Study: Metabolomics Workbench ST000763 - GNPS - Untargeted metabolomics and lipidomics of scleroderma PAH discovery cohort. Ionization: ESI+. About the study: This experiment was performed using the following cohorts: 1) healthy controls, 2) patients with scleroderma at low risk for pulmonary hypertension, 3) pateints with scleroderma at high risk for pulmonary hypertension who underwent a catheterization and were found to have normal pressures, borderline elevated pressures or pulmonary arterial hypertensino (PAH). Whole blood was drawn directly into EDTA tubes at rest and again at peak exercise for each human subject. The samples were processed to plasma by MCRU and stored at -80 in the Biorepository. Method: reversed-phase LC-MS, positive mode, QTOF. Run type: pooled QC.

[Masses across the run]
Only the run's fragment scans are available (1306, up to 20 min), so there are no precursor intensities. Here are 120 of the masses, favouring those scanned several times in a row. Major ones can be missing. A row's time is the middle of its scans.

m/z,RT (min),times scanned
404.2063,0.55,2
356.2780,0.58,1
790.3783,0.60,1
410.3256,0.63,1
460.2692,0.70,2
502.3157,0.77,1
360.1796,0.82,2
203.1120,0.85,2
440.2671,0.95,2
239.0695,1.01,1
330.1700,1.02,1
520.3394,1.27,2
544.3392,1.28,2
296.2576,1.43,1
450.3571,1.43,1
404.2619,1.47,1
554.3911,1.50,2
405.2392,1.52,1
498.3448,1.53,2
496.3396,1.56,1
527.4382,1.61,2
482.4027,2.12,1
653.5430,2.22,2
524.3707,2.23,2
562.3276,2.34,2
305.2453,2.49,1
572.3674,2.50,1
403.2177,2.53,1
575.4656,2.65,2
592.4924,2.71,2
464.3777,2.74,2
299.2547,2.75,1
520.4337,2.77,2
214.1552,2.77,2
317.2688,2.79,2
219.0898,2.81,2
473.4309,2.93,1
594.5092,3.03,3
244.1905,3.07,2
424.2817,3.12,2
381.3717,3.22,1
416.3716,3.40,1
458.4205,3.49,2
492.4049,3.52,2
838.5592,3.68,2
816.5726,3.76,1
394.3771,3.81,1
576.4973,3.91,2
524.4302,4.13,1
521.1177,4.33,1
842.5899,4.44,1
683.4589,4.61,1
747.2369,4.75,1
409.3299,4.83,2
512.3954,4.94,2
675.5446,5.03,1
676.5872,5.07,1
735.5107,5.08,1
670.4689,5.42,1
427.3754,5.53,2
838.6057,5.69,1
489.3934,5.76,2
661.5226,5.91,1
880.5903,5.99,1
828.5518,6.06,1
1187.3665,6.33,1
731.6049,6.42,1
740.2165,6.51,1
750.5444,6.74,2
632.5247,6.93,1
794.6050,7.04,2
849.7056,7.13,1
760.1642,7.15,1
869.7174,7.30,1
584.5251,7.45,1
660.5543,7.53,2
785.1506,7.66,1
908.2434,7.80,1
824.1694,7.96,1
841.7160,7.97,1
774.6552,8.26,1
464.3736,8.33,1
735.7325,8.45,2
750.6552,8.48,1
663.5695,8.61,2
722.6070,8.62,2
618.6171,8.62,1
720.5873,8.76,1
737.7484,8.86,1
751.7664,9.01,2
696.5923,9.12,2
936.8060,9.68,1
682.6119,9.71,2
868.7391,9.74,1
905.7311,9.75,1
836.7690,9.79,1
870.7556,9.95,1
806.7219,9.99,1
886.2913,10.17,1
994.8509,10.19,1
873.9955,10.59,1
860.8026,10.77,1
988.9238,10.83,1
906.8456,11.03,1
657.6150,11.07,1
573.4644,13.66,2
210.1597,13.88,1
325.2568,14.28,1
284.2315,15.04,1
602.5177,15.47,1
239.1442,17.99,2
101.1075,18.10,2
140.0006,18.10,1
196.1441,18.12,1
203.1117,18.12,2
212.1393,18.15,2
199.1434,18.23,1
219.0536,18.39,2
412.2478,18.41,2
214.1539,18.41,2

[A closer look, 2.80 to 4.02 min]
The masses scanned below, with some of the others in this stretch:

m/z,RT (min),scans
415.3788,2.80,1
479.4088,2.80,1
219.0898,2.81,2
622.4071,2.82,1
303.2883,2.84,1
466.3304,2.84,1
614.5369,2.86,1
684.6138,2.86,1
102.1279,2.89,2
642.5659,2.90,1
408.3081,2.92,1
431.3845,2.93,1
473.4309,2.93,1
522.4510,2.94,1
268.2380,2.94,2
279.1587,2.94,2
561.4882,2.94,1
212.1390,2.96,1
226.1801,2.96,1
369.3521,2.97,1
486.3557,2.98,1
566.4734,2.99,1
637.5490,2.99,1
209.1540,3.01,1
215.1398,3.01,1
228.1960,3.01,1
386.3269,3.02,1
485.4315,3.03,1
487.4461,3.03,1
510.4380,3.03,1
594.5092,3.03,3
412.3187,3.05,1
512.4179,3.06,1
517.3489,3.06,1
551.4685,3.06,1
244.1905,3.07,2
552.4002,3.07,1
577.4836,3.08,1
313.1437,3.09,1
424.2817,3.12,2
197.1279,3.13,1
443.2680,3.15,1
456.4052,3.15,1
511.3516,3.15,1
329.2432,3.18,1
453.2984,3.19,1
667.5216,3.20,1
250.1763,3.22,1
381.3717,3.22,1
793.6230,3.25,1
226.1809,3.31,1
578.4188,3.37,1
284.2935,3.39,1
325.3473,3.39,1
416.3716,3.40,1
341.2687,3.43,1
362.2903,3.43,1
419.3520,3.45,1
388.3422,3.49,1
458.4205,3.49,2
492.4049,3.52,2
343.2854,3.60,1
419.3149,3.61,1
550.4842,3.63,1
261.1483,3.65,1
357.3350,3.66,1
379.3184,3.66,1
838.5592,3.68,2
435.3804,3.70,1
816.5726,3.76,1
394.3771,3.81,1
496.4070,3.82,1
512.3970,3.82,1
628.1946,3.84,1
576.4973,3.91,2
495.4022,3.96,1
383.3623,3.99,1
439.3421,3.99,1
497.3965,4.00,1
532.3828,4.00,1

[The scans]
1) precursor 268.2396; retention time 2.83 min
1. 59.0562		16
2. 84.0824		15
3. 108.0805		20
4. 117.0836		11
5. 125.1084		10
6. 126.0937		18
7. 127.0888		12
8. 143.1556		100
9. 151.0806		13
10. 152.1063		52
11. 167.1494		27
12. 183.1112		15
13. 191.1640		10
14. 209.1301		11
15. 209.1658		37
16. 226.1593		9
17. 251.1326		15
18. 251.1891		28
Precursor loses C3H9N to 209.1658. Fragments with one fitting formula: 125.1084 C7H13N2+, 108.0805 C7H10N+. No confident formula. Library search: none.

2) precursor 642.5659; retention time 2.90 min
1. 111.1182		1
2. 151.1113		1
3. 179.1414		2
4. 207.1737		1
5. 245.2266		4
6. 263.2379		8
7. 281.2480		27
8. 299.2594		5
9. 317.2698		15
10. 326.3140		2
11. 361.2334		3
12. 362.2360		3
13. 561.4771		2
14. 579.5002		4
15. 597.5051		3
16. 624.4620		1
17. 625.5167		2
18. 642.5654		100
Fragment formulas: 317.2698 C18H37O4+, 299.2594 C18H35O3+, 281.2480 C18H33O2+, 263.2379 C18H31O+. Ion formula probably C38H76NO6+. Confidence 0.62.
Ranked candidates for C38H72O6 [M+NH4]+: 4,7-di(decanoyloxy)octyl decanoate, CCCCCCCCCC(=O)OCCCC(CCC(C)OC(=O)CCCCCCCCC)OC(=O)CCCCCCCCC (0.07) | octyl 9,10-di(hexanoyloxy)octadecanoate, CCCCCCCCOC(=O)CCCCCCCC(OC(=O)CCCCC)C(CCCCCCCC)OC(=O)CCCCC (0.04) | none of these (0.89)

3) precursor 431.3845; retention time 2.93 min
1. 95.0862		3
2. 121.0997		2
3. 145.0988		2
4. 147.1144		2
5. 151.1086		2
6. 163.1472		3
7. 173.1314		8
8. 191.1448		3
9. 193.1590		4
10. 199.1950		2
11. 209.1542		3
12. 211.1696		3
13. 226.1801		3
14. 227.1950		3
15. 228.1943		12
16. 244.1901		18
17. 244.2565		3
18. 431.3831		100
Fragments with one fitting formula: 95.0862 C7H11+. No confident formula. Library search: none.

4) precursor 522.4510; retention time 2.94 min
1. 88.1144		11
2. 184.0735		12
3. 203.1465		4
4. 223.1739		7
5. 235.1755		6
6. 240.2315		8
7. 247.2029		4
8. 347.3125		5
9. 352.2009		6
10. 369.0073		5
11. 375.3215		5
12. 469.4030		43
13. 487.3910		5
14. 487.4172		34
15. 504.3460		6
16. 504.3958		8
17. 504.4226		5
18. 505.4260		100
Precursor loses NH3 to 505.4260, H2O + NH3 to 487.4172. Tentative formulas, best first: C32H60NO4+ 0.86. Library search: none.

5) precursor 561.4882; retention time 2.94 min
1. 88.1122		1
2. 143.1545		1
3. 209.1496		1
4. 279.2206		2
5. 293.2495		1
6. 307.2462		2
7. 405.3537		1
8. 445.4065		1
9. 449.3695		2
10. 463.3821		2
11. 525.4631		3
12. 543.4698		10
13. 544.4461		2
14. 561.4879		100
Ion formula probably C36H65O4+. This spectrum alone may not be enough to confirm it.

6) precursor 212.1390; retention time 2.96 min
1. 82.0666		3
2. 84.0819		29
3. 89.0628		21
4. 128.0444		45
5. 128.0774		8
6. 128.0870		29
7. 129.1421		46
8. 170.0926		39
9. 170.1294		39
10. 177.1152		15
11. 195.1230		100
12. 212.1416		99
Precursor loses C2H2O to 170.1294, C3H6 to 170.0926. Fragments with one fitting formula: 84.0819 C5H10N+. No confident formula. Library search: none.

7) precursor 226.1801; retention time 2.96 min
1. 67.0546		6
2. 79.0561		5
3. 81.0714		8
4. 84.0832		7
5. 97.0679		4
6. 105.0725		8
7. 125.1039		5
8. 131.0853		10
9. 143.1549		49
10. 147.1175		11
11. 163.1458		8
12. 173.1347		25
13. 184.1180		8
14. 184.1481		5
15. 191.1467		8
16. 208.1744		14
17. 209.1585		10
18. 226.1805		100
The ion is C13H24NO2+. This scan alone may not settle the call.

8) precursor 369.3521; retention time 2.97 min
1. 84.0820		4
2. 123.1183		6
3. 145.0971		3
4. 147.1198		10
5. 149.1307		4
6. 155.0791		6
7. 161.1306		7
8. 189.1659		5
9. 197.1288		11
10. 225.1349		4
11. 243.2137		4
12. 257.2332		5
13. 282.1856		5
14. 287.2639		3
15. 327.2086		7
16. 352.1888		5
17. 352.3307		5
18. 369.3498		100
Fragments with one fitting formula: 145.0971 C6H13N2O2+. No confident formula. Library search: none.

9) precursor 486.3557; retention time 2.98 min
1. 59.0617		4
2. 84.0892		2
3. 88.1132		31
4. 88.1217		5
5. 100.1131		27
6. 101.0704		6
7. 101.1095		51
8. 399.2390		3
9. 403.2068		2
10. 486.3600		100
Fragments with one fitting formula: 101.0704 C4H9N2O+, 100.1131 C6H14N+, 88.1132 C5H14N+. No confident formula. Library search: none.

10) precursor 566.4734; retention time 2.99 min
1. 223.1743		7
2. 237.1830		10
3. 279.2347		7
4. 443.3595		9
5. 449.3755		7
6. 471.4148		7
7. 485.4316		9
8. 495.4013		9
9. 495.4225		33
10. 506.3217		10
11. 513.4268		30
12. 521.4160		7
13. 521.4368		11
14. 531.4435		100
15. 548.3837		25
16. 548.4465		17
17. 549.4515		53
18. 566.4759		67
Ion formula probably C34H64NO5+. This scan alone may not settle the call. Confidence 0.70.

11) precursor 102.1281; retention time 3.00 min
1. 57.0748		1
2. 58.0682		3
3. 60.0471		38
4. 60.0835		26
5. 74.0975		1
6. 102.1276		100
Ion formula probably C6H16N+.

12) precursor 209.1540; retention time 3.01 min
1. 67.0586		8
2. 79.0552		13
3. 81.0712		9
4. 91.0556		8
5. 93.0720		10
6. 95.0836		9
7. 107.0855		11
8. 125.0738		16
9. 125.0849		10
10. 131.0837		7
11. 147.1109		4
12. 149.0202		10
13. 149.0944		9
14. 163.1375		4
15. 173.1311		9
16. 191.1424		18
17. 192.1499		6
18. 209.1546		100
Fragment formulas: 191.1424 C13H19O+, 79.0552 C6H7+. The ion is C13H21O2+.

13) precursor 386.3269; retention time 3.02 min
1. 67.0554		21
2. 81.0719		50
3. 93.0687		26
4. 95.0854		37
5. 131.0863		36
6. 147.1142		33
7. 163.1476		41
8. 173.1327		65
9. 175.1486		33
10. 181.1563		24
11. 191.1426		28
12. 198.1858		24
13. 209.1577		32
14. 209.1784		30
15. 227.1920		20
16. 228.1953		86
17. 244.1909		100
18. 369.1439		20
Tentative formulas, best first: C22H44NO4+ 0.66. If right, neutral C22H43NO4, [M+H]+. If C22H44NO4+: peaks explained: 244.1909 C13H26NO3+, 228.1953 C13H26NO2+. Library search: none.

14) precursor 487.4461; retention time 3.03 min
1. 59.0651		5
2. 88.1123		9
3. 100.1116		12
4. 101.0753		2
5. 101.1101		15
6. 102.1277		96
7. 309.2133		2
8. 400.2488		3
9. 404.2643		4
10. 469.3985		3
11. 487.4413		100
Fragments with one fitting formula: 102.1277 C6H16N+, 100.1116 C6H14N+, 88.1123 C5H14N+. Tentative formulas, best first: C28H59N2O4+ 0.40. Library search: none.

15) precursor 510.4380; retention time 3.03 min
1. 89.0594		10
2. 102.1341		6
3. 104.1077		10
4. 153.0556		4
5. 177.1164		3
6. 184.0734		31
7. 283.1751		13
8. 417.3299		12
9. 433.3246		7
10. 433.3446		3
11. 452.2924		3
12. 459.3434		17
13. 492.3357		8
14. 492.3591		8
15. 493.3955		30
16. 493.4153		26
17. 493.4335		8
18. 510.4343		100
Fragments with one fitting formula: 153.0556 C8H9O3+, 104.1077 C5H14NO+, 89.0594 C4H9O2+. No confident formula. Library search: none.

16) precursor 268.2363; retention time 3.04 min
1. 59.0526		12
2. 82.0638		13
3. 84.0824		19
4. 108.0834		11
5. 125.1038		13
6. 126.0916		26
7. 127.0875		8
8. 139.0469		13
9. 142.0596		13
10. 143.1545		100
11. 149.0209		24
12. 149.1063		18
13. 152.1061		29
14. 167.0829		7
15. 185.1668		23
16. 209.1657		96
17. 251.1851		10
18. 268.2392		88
Fragments with one fitting formula: 143.1545 C8H19N2+. No confident formula. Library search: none.

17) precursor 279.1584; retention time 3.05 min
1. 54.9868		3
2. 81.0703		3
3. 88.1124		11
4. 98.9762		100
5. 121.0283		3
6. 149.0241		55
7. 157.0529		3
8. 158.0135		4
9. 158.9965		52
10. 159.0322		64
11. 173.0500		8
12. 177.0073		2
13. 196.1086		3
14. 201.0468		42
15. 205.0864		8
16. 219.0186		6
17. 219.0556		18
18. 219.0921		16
Reads as calcium adduct ion (CaC10H27N2O4+). Confidence 0.73.

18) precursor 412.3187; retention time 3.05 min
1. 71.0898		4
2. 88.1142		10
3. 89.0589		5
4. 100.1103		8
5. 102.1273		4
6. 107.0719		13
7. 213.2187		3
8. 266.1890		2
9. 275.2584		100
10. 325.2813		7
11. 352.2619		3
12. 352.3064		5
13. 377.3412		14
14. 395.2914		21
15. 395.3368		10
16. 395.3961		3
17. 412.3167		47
Precursor loses NH3 to 395.2914. Tentative formulas, best first: C22H42N3O4+ 0.60. If right, neutral C22H41N3O4, [M+H]+. If C22H42N3O4+: assigned ions: 395.2914 C22H39N2O4+, 275.2584 C16H35O3+. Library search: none.

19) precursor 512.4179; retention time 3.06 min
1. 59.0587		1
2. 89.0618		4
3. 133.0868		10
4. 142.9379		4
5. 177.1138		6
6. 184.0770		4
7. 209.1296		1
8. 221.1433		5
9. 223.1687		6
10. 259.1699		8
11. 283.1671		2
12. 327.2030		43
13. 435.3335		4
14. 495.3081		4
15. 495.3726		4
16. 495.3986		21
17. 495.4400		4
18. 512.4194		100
Ion formula probably C26H58NO8+. This scan alone may not settle the call. Confidence 0.73.
Ranked candidates for C26H54O8 [M+NH4]+: Dodecylheptaglycol, CCCCCCCCCCCCOCCOCCOCCOCCOCCOCCOCCO (0.25) | CCCCCCOCCOCCOCCOCCOCCOCCOCCOCCCCCC (0.03) | none of these (0.72)

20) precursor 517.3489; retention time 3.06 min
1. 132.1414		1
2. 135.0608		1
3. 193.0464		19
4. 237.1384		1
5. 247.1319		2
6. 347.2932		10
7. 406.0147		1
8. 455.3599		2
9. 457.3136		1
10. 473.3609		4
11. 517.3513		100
Precursor loses CO2 to 473.3609. Assigned ions: 473.3609 C28H50NaO4+, 193.0464 C8H10NaO4+. C29H50NaO6+; most likely C29H50O6 as [M+Na]+. No structure assigned. Confidence 0.76.
Ranked candidates for C29H50O6 [M+Na]+: CCCCCCCCCCCCCCCCC(O)CC1CC(O)CC2(CC3OC(=O)C=CC3O2)O1 (in silico) (0.12) | none of these (0.88)

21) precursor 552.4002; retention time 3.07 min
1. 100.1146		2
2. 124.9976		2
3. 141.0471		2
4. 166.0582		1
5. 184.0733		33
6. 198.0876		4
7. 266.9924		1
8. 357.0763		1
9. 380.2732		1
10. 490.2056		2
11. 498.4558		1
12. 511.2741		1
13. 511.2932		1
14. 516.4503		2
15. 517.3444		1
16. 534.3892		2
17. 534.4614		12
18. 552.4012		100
C28H59NO7P+; most likely C28H58NO7P as [M+H]+. No structure assigned. Confidence 0.86. Class: Glycerophospholipids. This scan alone may not settle the call.
Ranked candidates for C28H58NO7P [M+H]+: CC(C)CCCCCCCCCCCCCC(C)CC(=O)OCC(O)COP(=O)([O-])OCC[N+](C)(C)C (0.10) | CCCCCCCCCCCCCCCCOC(C)(C)C(COP(=O)([O-])OCC[N+](C)(C)C)OC(C)=O (0.04) | none of these (0.86)

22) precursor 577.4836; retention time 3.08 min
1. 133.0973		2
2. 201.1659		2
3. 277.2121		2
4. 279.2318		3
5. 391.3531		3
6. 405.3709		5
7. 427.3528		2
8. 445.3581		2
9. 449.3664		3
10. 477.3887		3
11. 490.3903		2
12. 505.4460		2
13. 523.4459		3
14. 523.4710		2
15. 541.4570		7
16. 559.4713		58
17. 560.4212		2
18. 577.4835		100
Ion formula probably C36H65O5+. This scan alone may not settle the call. Confidence 0.81.
Ranked candidates for C36H64O5 [M+H]+: CC1CC(C)(C)C2CCC3(C)C(CCC4C5(C)CCC(C(C)C(O)CC(O)C(O)C(O)CO)C5CCC43C)C2(C)C1 (0.06) | CC1CC(C)(C)C2CCC3(C)C(CCC4C5(C)CCC(C(C)CC(O)C(O)C(O)C(O)CO)C5CCC43C)C2(C)C1 (0.03) | CCOC(O)CC1CCC(C2CCC(C)C3C(O)C4C(C)C5(C)C(O)C(C(C)O)C(C)CC5(C)CC4(C)CC23)CC1 (0.03) | none of these (0.88)

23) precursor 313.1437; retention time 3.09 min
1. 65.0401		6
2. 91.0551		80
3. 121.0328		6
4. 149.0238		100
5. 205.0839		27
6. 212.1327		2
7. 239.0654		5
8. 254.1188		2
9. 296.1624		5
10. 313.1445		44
[M+H]+ of C19H20O4; probably Benzyl butyl phthalate, CCCCOC(=O)c1ccccc1C(=O)OCc1ccccc1 or a near isomer. Confidence 0.80. Class: Benzene and substituted derivatives. This scan alone may not settle the call.

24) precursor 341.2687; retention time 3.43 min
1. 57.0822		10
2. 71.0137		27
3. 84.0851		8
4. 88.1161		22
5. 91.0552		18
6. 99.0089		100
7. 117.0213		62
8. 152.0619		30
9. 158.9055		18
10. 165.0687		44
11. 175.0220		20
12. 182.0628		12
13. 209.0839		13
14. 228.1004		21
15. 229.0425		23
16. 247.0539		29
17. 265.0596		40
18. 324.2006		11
Assigned ions: 91.0552 C7H7+, 71.0137 C3H3O2+. C20H37O4+; most likely C20H36O4 as [M+H]+. No structure assigned.

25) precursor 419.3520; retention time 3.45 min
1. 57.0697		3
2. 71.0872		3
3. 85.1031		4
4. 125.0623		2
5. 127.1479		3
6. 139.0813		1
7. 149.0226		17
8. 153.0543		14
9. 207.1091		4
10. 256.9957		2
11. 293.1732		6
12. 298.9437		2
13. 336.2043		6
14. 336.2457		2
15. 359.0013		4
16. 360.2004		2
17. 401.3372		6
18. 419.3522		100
Fragments with one fitting formula: 127.1479 C9H19+, 57.0697 C4H9+. No confident formula. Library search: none.

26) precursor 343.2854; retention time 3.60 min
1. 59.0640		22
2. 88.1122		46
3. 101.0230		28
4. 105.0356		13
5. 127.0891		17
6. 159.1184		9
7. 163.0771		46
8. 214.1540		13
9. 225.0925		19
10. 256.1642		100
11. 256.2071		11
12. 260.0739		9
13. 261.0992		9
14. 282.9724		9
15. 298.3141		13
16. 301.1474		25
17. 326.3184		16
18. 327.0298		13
Fragments with one fitting formula: 101.0230 C4H5O3+, 88.1122 C5H14N+. No confident formula. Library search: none.

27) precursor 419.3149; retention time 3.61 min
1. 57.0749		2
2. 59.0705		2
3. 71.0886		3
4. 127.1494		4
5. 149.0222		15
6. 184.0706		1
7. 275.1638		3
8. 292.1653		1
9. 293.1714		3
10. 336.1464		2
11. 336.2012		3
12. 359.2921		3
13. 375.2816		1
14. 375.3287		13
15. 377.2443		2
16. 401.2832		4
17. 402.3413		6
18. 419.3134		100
Ion formula probably C26H43O4+. This ion alone may not settle the call.

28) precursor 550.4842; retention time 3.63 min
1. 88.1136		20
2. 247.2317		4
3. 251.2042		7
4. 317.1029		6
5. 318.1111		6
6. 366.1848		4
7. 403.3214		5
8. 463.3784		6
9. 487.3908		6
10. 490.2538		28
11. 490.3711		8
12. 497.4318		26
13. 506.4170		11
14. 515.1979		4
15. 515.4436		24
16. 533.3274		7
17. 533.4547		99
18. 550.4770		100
Tentative formulas, best first: C34H64NO4+ 0.38. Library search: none.

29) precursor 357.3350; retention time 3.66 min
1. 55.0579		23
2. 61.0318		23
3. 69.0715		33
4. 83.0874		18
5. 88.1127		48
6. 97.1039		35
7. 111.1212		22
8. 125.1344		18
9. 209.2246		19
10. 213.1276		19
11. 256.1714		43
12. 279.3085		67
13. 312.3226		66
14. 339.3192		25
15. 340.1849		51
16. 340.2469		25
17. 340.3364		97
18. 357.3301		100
Fragments with one fitting formula: 88.1127 C5H14N+. No confident formula. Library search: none.

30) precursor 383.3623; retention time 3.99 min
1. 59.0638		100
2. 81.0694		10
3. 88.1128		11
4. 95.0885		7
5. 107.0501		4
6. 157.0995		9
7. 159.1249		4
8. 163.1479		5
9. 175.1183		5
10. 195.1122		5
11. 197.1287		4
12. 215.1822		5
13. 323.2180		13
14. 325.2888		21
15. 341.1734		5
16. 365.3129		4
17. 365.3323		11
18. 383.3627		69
Fragments with one fitting formula: 88.1128 C5H14N+, 81.0694 C6H9+. No confident formula. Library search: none.

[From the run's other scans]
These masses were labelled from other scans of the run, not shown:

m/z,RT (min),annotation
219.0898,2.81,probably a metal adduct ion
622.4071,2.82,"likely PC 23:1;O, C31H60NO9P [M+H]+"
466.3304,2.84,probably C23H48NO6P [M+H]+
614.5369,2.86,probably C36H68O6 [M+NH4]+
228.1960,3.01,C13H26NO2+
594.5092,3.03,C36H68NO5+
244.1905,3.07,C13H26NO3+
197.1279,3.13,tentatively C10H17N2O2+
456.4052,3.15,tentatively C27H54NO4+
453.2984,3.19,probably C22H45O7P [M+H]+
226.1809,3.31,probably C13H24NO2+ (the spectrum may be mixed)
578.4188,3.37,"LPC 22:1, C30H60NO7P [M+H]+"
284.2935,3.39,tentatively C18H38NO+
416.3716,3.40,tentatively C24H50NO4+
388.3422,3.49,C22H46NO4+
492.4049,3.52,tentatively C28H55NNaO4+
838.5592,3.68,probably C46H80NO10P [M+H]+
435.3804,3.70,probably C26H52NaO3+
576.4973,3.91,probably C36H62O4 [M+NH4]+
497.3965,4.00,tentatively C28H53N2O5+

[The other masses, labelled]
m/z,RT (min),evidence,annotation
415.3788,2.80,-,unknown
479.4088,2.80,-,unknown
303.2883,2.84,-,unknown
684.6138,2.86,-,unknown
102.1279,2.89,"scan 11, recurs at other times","tentatively C6H16N+ (perhaps background, or a peak's tail)"
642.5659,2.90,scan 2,tentatively C38H76NO6+
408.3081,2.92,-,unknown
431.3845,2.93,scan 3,unknown
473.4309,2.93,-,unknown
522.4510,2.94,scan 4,unknown
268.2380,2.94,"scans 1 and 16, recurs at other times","unknown (perhaps background, or a peak's tail)"
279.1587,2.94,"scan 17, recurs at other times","probably a calcium adduct ion (perhaps background, or a peak's tail)"
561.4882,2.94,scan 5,tentatively C36H65O4+
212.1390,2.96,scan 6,unknown
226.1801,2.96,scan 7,probably C13H24NO2+
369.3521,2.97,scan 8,unknown
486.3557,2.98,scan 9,unknown
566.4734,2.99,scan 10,tentatively C34H64NO5+
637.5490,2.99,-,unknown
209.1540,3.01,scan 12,probably C13H21O2+
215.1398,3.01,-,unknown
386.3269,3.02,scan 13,unknown
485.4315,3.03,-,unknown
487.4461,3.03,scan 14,unknown
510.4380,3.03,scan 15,unknown
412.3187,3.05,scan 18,unknown
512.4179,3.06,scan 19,tentatively C26H58NO8+
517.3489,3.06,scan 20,probably C29H50O6 [M+Na]+
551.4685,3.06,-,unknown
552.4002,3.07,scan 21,probably C28H58NO7P [M+H]+
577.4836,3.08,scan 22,tentatively C36H65O5+
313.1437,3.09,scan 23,"likely Benzyl butyl phthalate or an isomer, C19H20O4 [M+H]+, usually a lab contaminant"
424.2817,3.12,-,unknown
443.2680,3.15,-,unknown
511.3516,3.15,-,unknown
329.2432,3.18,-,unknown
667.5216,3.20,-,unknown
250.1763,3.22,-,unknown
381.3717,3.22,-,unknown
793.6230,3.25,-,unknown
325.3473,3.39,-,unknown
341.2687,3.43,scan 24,probably C20H36O4 [M+H]+
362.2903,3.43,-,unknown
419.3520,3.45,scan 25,unknown
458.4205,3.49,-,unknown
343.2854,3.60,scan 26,unknown
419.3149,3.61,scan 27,tentatively C26H43O4+
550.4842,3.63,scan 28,unknown
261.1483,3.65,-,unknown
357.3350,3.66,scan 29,unknown
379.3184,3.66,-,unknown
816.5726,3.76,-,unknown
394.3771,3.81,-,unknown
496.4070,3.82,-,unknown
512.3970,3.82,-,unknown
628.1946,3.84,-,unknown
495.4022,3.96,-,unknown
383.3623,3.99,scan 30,unknown
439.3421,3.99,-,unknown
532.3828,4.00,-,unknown